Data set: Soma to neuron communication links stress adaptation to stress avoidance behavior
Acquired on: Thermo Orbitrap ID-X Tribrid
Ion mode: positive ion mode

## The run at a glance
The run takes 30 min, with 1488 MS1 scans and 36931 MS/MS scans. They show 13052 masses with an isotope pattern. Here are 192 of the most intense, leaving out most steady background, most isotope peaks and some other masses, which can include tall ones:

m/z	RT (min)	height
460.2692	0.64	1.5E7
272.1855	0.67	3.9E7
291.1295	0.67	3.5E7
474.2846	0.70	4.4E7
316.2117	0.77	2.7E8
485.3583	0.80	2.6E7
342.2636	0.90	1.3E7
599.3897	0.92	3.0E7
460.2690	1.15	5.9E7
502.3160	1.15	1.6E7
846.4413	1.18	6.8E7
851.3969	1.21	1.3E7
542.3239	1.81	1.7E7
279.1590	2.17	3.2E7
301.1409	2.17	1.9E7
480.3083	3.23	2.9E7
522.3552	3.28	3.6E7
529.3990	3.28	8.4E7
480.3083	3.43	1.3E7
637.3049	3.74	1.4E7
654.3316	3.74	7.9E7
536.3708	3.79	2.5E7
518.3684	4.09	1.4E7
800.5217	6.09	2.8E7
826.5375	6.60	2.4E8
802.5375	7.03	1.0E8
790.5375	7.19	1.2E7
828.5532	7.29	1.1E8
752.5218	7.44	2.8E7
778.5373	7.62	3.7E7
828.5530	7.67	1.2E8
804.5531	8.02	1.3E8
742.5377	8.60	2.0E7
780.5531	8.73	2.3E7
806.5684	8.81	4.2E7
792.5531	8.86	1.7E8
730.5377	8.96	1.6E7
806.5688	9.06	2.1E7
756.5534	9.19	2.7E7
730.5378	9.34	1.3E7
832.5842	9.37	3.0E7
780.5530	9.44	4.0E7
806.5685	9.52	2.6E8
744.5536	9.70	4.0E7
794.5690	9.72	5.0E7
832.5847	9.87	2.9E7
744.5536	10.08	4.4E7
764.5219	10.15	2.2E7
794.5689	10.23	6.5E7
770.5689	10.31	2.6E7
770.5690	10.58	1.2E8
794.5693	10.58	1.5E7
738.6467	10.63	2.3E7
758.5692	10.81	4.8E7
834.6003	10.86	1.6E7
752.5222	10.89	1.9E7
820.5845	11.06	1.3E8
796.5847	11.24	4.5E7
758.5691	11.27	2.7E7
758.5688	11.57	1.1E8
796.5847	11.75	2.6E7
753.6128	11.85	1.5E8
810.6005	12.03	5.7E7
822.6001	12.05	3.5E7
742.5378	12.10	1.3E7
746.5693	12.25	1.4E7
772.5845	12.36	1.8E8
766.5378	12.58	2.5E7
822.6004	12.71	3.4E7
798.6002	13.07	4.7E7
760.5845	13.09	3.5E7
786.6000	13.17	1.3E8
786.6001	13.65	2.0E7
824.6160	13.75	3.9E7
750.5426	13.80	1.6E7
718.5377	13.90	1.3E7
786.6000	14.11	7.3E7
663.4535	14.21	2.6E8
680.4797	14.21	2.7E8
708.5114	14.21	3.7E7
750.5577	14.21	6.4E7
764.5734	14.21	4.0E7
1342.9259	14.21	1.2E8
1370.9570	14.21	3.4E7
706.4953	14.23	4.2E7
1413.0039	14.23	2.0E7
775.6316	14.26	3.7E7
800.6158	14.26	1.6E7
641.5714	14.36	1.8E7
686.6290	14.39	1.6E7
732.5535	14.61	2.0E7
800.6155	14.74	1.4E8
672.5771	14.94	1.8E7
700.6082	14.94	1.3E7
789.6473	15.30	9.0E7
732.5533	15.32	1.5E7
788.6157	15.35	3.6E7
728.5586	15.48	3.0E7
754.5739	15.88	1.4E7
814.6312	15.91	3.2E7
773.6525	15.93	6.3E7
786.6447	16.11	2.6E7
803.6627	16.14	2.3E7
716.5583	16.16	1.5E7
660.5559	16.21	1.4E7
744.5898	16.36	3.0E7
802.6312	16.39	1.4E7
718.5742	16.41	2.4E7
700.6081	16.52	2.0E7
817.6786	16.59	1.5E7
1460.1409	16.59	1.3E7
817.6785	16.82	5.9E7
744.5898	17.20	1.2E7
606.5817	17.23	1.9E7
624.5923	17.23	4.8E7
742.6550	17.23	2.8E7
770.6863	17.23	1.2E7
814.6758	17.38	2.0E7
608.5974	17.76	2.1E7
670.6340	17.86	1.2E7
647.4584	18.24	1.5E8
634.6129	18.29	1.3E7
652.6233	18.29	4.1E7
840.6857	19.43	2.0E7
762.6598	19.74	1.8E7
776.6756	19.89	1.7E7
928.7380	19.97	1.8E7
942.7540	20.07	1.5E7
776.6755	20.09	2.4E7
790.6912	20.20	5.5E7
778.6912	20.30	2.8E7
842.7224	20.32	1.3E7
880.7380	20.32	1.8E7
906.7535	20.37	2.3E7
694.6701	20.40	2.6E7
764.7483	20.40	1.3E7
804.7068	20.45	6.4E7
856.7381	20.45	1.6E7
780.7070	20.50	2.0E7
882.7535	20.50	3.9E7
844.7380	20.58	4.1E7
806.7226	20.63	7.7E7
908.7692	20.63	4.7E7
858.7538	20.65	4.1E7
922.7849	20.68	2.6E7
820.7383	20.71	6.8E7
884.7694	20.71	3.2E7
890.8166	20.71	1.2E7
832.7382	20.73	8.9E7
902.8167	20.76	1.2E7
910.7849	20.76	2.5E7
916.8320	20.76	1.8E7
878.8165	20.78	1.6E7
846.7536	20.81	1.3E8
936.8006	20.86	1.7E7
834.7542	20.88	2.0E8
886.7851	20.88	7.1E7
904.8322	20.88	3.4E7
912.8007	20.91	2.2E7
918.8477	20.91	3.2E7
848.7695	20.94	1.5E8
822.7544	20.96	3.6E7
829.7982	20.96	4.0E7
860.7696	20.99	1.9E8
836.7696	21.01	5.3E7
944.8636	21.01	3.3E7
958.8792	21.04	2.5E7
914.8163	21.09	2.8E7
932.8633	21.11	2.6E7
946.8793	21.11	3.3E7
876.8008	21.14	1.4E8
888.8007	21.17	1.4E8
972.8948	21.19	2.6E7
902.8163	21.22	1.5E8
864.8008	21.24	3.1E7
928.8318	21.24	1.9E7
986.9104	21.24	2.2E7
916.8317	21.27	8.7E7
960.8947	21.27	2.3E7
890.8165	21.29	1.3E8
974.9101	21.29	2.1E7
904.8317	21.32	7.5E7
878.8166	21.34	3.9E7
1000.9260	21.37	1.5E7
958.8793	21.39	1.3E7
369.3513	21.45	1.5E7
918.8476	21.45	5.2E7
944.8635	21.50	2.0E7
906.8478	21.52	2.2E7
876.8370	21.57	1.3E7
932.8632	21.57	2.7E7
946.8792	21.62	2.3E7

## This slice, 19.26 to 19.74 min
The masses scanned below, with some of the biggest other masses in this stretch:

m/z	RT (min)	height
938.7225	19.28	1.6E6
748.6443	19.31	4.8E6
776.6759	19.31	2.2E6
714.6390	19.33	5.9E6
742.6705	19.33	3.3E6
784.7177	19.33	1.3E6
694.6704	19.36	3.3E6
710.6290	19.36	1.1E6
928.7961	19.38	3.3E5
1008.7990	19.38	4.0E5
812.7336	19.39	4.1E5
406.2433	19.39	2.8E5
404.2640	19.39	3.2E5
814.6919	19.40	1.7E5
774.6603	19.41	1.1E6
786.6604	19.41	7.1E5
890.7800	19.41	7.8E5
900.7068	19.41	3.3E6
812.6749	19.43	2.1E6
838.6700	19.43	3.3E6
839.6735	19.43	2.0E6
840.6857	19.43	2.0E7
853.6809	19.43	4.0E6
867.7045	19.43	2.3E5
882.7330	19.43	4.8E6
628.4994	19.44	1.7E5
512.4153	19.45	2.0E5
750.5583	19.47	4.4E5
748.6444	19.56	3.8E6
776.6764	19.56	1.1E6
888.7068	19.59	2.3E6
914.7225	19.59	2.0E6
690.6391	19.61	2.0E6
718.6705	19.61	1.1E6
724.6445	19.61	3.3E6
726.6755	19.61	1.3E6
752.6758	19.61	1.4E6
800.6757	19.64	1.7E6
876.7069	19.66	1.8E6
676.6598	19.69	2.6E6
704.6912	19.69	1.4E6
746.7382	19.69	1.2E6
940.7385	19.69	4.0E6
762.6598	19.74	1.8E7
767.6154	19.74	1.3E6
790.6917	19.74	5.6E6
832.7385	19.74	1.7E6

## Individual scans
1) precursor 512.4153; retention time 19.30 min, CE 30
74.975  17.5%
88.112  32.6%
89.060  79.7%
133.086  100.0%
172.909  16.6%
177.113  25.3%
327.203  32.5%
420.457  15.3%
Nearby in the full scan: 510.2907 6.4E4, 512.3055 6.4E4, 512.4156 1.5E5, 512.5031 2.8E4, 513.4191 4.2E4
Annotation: Ion formula C26H58NO8+; adduct and structure open. Class: Organooxygen compounds.
Assigned peaks:
  89.060 = C4H9O2+
  133.086 = C6H13O3+

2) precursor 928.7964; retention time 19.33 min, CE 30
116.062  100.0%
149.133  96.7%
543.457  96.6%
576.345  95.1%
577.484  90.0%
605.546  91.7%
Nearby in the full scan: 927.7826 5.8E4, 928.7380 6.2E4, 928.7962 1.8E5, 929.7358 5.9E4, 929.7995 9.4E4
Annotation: Ion formula C58H106NO7+; adduct and structure open. This scan alone may not settle the call.

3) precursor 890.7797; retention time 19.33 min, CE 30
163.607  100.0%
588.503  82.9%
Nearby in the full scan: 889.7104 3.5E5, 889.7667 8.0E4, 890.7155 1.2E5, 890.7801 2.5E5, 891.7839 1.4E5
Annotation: Ion formula probably C55H104NO7+. This scan alone may not settle the call. Some main peaks are unassigned, so the spectrum may be mixed.

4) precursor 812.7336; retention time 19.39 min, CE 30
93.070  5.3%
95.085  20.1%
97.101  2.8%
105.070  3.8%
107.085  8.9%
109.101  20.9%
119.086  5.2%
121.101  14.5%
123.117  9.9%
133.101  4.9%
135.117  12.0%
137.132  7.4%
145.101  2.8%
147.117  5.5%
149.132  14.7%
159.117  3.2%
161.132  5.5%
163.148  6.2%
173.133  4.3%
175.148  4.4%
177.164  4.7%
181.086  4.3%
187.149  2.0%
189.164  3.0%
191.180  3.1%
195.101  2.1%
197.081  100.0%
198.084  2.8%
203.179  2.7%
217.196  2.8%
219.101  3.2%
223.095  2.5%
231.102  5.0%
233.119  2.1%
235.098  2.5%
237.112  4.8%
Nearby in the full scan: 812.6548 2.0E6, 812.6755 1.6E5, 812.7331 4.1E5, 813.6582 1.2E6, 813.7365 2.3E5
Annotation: Small ions: 163.148 C12H19+, 161.132 C12H17+, 149.132 C11H17+, 137.132 C10H17+, 135.117 C10H15+, 123.117 C9H15+, 121.101 C9H13+, 119.086 C9H11+, 109.101 C8H13+, 107.085 C8H11+, 95.085 C7H11+, 93.070 C7H9+. The spectrum may be mixed.

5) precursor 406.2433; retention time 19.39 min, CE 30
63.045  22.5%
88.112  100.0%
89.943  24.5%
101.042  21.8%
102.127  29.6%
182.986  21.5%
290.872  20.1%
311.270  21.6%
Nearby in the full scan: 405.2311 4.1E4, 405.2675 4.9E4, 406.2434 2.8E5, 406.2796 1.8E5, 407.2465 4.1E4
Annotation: Ion formula probably C19H36NO8+. This scan alone may not settle the call.
Assigned peaks:
  63.045 = C2H7O2+

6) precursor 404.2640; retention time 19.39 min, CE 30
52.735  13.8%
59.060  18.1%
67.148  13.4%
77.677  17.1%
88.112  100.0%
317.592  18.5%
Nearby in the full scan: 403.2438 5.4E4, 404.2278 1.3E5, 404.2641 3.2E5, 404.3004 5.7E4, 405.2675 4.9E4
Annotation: Ion formula probably C20H38NO7+. This scan alone may not settle the call.
Assigned peaks:
  88.112 = C5H14N+

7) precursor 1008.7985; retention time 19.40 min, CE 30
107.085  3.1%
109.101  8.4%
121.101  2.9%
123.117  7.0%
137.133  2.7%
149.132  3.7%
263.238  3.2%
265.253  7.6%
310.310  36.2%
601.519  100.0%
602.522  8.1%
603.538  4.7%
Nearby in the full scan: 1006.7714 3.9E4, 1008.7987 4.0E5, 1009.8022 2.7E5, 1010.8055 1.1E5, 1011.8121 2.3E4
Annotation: Likely formula C59H110NO9P ([M+H]+, ion C59H111NO9P+). Class: Glycerophospholipids.
Ranked candidates for C59H110NO9P [M+H]+:
  CCCCCC=CCC=CCCCCCCCC(=O)OC(COC(=O)CCCCCCCCCC=CCCCCCC)COP(=O)(O)OCCNC(=O)CCCCCCCCCCCCCCCCC, p=29%
  other, p=71%
Assigned peaks:
  109.101 = C8H13+
  123.117 = C9H15+
  265.253 = C18H33O+
  310.310 = C20H40NO+
  601.519 = C39H69O4+

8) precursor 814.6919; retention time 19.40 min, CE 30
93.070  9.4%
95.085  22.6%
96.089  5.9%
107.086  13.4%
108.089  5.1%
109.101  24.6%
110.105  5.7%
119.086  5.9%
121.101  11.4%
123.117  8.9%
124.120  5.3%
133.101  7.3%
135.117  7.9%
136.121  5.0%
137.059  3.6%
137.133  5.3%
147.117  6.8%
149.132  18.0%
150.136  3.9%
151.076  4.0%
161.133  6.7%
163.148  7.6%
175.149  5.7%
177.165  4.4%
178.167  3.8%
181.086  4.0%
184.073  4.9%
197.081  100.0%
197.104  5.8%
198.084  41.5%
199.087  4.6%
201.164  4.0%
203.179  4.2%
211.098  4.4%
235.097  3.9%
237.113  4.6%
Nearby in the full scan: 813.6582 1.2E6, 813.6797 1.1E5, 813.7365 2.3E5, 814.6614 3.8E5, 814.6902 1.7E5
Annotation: Ion formula probably C51H92NO6+. This spectrum alone may not be enough to confirm it. The spectrum may be mixed.
Assigned peaks:
  93.070 = C7H9+
  95.085 = C7H11+
  107.086 = C8H11+
  109.101 = C8H13+
  119.086 = C9H11+
  121.101 = C9H13+
  123.117 = C9H15+
  133.101 = C10H13+
  135.117 = C10H15+
  147.117 = C11H15+
  149.132 = C11H17+
  151.076 = C9H11O2+
  161.133 = C12H17+
  163.148 = C12H19+
  197.081 = C10H13O4+
  201.164 = C15H21+
  203.179 = C15H23+

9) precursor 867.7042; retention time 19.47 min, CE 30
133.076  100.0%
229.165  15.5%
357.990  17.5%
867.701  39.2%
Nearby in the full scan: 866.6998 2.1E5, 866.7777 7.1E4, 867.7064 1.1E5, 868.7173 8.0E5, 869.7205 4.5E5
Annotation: Ion formula probably C53H96NaO7+. This ion alone may not settle the call. Some main peaks are unassigned, so the spectrum may be mixed.

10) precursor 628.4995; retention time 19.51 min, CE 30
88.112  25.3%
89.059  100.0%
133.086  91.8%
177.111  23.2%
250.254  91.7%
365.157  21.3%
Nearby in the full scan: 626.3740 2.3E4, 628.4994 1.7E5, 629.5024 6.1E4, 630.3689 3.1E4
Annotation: Ion formula C32H70NO10+; adduct and structure open. Class: Organooxygen compounds.
Assigned peaks:
  89.059 = C4H9O2+
  133.086 = C6H13O3+
  177.111 = C8H17O4+

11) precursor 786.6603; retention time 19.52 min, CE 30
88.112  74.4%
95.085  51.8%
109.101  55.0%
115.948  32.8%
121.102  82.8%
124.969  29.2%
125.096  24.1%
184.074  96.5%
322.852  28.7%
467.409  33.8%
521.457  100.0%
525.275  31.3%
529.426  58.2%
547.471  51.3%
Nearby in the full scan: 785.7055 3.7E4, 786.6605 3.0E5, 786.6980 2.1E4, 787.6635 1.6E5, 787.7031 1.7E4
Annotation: Small ions: 125.096 C8H13O+, 95.085 C7H11+, 88.112 C5H14N+.

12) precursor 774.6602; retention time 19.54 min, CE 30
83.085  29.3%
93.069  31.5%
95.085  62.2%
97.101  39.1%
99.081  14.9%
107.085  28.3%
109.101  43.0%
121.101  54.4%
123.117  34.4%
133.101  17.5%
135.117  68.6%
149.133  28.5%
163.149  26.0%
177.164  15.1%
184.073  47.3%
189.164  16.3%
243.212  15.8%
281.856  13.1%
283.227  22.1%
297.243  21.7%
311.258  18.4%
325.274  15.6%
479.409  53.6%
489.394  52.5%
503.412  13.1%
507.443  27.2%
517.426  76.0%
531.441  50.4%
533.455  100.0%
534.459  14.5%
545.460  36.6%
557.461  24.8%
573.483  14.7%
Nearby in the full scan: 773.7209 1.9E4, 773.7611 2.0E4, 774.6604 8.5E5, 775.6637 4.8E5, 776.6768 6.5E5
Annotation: Lipid: TG 45:4 (C48H84O6, [M+NH4]+).
Assigned peaks:
  83.085 = C6H11+
  93.069 = C7H9+
  95.085 = C7H11+
  97.101 = C7H13+
  99.081 = C6H11O+
  107.085 = C8H11+
  109.101 = C8H13+
  121.101 = C9H13+
  123.117 = C9H15+
  133.101 = C10H13+
  135.117 = C10H15+
  149.133 = C11H17+
  177.164 = C13H21+
  189.164 = C14H21+
  283.227 = C17H31O3+
  297.243 = C18H33O3+
  311.258 = C19H35O3+
  325.274 = C20H37O3+
  479.409 = C30H55O4+
  489.394 = C31H53O4+
  517.426 = C33H57O4+
  531.441 = C34H59O4+
  533.455 = C34H61O4+

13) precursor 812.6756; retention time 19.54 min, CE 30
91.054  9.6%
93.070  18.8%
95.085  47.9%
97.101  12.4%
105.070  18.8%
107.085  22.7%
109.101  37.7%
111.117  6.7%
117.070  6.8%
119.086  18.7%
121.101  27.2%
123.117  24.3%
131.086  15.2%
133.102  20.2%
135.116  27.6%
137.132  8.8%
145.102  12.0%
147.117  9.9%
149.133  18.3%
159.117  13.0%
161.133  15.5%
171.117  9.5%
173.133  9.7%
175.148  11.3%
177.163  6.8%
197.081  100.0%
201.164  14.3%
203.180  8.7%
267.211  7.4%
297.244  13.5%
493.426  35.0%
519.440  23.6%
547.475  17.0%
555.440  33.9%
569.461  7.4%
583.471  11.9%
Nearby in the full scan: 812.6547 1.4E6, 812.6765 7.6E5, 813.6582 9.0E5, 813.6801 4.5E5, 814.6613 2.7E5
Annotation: Ion formula C51H90NO6+; adduct and structure open. Class: Glycerolipids.
Assigned peaks:
  91.054 = C7H7+
  93.070 = C7H9+
  95.085 = C7H11+
  97.101 = C7H13+
  105.070 = C8H9+
  107.085 = C8H11+
  109.101 = C8H13+
  111.117 = C8H15+
  117.070 = C9H9+
  119.086 = C9H11+
  121.101 = C9H13+
  123.117 = C9H15+
  131.086 = C10H11+
  133.102 = C10H13+
  135.116 = C10H15+
  137.132 = C10H17+
  145.102 = C11H13+
  147.117 = C11H15+
  149.133 = C11H17+
  159.117 = C12H15+
  161.133 = C12H17+
  171.117 = C13H15+
  173.133 = C13H17+
  175.148 = C13H19+
  177.163 = C13H21+
  197.081 = C10H13O4+
  203.180 = C15H23+
  297.244 = C21H31N+•
  493.426 = C34H55NO+•
  519.440 = C33H59O4+
  547.475 = C38H61NO+•
  555.440 = C36H59O4+
  583.471 = C38H63O4+

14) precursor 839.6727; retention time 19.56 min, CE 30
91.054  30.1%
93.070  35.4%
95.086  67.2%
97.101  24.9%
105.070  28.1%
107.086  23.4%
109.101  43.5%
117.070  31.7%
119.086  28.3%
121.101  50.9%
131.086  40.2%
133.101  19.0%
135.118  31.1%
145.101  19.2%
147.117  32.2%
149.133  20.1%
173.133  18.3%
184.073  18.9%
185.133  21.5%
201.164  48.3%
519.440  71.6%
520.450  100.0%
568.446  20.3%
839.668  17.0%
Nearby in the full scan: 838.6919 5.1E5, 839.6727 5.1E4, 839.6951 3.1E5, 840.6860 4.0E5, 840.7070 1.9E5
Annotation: Small ions: 145.101 C11H13+, 133.101 C10H13+, 121.101 C9H13+, 119.086 C9H11+, 117.070 C9H9+, 109.101 C8H13+, 107.086 C8H11+, 105.070 C8H9+, 97.101 C7H13+, 95.086 C7H11+, 93.070 C7H9+, 91.054 C7H7+. Commonly read as 91.054 (benzyl or tropylium), though other structures fit. The spectrum may be mixed.

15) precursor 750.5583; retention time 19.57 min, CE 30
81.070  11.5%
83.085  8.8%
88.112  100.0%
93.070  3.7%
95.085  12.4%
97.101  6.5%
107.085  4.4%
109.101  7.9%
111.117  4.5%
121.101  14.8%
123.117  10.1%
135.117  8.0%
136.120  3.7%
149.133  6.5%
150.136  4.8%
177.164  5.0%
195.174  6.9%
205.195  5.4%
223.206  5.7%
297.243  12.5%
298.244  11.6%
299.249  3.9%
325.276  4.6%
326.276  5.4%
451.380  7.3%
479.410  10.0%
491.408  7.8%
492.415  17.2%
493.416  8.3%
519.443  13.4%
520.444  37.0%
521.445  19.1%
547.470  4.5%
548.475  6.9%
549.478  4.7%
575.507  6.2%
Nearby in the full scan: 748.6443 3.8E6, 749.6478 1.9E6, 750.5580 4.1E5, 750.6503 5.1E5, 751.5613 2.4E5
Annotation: Small ions: 135.117 C10H15+, 123.117 C9H15+, 121.101 C9H13+, 109.101 C8H13+, 97.101 C7H13+, 95.085 C7H11+, 88.112 C5H14N+, 83.085 C6H11+, 81.070 C6H9+. The spectrum may be mixed.

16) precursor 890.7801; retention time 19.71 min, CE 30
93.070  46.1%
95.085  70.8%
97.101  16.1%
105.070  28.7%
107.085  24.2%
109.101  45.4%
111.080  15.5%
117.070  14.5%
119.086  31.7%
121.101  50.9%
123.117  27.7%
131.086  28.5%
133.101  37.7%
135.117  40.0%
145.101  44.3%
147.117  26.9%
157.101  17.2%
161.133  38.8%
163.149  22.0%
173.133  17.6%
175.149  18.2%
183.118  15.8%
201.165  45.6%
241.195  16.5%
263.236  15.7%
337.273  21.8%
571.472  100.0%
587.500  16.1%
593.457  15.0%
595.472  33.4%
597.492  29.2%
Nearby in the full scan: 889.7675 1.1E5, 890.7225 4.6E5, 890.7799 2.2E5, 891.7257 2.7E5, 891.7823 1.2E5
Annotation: Ion formula probably C55H104NO7+. The spectrum may be mixed.
Assigned peaks:
  93.070 = C7H9+
  95.085 = C7H11+
  97.101 = C7H13+
  105.070 = C8H9+
  107.085 = C8H11+
  109.101 = C8H13+
  111.080 = C7H11O+
  117.070 = C9H9+
  119.086 = C9H11+
  121.101 = C9H13+
  123.117 = C9H15+
  131.086 = C10H11+
  133.101 = C10H13+
  135.117 = C10H15+
  145.101 = C11H13+
  147.117 = C11H15+
  157.101 = C12H13+
  161.133 = C12H17+
  163.149 = C12H19+
  173.133 = C13H17+
  241.195 = C18H25+
  263.236 = C18H31O+
  337.273 = C21H37O3+

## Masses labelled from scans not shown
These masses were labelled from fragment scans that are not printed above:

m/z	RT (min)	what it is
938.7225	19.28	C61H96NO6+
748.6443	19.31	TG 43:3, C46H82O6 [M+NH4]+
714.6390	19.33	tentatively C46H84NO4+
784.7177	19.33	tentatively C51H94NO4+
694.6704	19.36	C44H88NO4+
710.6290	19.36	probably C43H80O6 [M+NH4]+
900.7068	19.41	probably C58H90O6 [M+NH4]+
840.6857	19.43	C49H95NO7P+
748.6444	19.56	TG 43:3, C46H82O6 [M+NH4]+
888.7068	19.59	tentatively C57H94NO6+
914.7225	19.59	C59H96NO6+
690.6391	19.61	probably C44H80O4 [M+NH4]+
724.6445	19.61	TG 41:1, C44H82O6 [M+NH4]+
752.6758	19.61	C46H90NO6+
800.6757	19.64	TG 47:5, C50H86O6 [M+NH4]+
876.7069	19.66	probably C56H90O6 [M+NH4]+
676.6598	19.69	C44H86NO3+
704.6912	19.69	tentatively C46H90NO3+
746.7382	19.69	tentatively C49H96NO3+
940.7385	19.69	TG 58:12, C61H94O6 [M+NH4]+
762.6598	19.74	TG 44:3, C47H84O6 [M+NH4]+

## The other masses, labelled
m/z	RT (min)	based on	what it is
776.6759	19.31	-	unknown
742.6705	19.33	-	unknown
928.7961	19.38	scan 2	probably C58H106NO7+
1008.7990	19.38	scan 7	probably C59H110NO9P [M+H]+
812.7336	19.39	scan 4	unknown
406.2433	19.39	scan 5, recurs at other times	tentatively C19H36NO8+ (perhaps background, or a peak's tail)
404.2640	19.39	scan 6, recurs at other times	tentatively C20H38NO7+ (perhaps background, or a peak's tail)
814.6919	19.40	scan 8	tentatively C51H92NO6+ (the spectrum may be mixed)
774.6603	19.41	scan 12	TG 45:4, C48H84O6 [M+NH4]+
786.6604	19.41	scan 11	unknown
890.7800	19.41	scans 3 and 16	tentatively C55H104NO7+ (the spectrum may be mixed)
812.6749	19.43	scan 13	C51H90NO6+
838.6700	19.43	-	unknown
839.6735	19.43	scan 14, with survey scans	probably an isotope peak of 838.6700
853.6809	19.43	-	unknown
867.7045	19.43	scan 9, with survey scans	probably an isotope peak of 866.7003, and not the ion that its scan alone suggests
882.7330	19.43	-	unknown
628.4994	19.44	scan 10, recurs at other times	C32H70NO10+ (perhaps background, or a peak's tail)
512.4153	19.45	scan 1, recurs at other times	C26H58NO8+ (perhaps background, or a peak's tail)
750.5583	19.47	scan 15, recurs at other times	unknown (perhaps background, or a peak's tail)
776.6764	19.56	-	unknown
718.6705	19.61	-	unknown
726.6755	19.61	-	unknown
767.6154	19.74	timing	probably [M+Na]+ of the molecule that gives 762.6598 (TG 44:3)
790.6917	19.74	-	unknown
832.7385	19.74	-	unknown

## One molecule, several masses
- At 19.74 min, 2 masses probably come from one molecule, TG 44:3 (C47H84O6): 762.6598 [M+NH4]+ and 767.6154 [M+Na]+.